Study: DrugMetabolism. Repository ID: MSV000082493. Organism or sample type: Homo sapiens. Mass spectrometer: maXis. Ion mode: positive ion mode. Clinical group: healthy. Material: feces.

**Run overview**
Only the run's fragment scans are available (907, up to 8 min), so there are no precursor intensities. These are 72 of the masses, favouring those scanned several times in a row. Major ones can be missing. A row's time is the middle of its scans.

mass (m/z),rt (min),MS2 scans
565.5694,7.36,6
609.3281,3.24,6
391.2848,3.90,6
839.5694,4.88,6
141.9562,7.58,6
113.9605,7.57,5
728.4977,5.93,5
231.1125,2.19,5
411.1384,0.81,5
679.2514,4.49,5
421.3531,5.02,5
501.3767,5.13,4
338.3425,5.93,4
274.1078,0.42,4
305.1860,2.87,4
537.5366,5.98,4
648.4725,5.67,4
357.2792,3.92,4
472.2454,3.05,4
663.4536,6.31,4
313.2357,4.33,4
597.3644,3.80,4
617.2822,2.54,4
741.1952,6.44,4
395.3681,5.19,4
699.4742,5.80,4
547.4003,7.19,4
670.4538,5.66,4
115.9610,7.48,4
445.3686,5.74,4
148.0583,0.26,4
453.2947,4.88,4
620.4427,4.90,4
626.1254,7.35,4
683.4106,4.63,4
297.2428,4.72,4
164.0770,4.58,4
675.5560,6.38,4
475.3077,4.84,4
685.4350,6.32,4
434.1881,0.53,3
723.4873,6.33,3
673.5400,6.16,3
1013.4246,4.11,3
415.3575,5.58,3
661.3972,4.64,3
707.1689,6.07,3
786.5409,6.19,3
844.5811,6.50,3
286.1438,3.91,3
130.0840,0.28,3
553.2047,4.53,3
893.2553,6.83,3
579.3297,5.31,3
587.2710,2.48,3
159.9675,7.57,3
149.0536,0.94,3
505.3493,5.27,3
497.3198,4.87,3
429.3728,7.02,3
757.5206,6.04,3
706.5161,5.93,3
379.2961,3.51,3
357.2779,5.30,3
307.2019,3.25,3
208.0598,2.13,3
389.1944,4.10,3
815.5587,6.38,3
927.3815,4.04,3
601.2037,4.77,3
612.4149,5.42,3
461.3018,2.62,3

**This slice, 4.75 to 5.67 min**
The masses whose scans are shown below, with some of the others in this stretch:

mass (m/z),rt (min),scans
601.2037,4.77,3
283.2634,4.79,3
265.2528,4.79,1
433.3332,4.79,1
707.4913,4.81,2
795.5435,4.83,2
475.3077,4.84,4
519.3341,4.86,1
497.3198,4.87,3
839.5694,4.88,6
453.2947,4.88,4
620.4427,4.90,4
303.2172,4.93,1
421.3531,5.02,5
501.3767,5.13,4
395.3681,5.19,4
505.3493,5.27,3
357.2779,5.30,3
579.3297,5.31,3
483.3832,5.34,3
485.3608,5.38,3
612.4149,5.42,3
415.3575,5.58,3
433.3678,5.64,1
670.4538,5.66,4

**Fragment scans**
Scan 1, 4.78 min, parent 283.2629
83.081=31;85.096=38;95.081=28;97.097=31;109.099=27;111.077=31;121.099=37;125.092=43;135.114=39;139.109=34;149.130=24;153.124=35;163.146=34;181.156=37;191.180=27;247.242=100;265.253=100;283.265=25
Likely the lipid FA 18:1 (C18H34O2, [M+H]+). Much of the strong signal is not assigned to this ion.

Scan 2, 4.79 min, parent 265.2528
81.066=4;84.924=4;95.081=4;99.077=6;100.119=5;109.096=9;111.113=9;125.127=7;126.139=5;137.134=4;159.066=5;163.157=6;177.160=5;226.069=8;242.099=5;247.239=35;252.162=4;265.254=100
Best ion formula, uncertain: C18H33O+.

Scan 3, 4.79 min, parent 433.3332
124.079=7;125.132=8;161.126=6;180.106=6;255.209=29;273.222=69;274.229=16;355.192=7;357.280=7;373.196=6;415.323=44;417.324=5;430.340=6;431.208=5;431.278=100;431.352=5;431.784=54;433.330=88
Ion C27H45O4+, likely [M+H]+ of C27H44O4; structure open. Confidence 0.92.
Chance of each structure for C27H44O4 [M+H]+:
  Barbourgenin, CC1C2C(CC3C4CCC5CC(O)CCC5(C)C4CCC32C)OC12CCC(CO)CO2, p=6%
  CC1COC(C2(O)OC3CC4C5CCC6CC(O)CCC6(C)C5CCC4(C)C3C2C)C1, p=6%
  CC1COC2(OC3CC4C5CCC6CC(O)CCC6(C)C5CCC4(C)C3C2C)C(O)C1, p=5%
  CC1C2C(CC3C4CCC5CC(O)CCC5(C)C4CCC32C)OC12CCC(C)(O)CO2, p=3%
  none of these, p=80%
Peaks:
  125.132: C9H17+
  255.209: C19H27+
  273.222: C19H29O+
  357.280: C24H37O2+
  415.323: C27H43O3+
  433.330: C27H45O4+ precursor

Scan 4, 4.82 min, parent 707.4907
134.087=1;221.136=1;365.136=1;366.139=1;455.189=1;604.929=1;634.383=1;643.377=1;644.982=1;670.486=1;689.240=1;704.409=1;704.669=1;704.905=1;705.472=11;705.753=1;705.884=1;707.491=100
Best ion formula, uncertain: C35H72NaO12+. This ion alone may not settle the call.

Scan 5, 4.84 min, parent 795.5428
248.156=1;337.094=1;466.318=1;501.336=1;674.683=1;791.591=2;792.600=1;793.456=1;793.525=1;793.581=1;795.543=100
Best ion formula, uncertain: C39H80NaO14+. This ion alone may not settle the call.

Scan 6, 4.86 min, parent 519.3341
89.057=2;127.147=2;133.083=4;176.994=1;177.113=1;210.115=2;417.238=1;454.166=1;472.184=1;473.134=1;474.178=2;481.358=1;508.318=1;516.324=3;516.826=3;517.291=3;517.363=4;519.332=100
Best ion formula, uncertain: C30H47O7+. This spectrum alone may not be enough to confirm it.

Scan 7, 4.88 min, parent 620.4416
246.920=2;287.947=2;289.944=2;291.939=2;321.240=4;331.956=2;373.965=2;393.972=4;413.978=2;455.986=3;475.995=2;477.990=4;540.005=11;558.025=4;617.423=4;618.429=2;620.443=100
Best ion formula, uncertain: C32H62NO10+. This spectrum alone may not be enough to confirm it.

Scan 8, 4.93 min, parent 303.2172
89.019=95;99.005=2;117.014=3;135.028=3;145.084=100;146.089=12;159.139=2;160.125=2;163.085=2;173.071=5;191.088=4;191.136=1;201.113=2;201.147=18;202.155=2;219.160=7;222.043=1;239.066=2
Ion C16H31O5+, likely [M+H]+ of C16H30O5; structure open. Confidence 0.92. Likely class: Fatty Acyls. This scan alone may not settle the call.
Chance of each structure for C16H30O5 [M+H]+:
  dibutyl 2-butoxybutanedioate, CCCCOC(=O)CC(OCCCC)C(=O)OCCCC, p=45%
  bis(2-methylpropyl) 2-(2-methylpropoxy)butanedioate, CC(C)COC(=O)CC(OCC(C)C)C(=O)OCC(C)C, p=13%
  none of these, p=42%
Peaks:
  145.084: C7H13O3+
  201.147: C11H21O3+
  219.160: C11H23O4+

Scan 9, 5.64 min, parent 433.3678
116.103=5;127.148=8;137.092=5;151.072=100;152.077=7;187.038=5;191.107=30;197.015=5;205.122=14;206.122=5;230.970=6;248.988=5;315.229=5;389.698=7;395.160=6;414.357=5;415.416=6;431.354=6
Best ion formula, uncertain: C28H49O3+.

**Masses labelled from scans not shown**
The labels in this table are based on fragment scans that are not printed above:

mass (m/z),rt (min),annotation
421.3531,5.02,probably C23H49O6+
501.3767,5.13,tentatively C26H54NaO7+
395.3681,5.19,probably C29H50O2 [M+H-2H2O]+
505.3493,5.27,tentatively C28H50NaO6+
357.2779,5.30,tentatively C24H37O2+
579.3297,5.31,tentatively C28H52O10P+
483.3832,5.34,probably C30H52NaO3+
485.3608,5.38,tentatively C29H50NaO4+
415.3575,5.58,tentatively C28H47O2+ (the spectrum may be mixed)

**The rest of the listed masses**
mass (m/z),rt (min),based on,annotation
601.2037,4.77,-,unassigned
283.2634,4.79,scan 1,"likely FA 18:1, C18H34O2 [M+H]+ (the spectrum may be mixed)"
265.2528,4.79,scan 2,tentatively C18H33O+
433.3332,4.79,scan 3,probably C27H44O4 [M+H]+
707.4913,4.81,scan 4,tentatively C35H72NaO12+
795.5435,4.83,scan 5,tentatively C39H80NaO14+
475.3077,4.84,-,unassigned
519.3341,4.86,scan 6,tentatively C30H47O7+
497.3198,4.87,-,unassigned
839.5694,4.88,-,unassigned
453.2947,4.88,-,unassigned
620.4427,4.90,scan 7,tentatively C32H62NO10+
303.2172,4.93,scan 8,probably C16H30O5 [M+H]+
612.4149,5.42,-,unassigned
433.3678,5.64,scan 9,tentatively C28H49O3+
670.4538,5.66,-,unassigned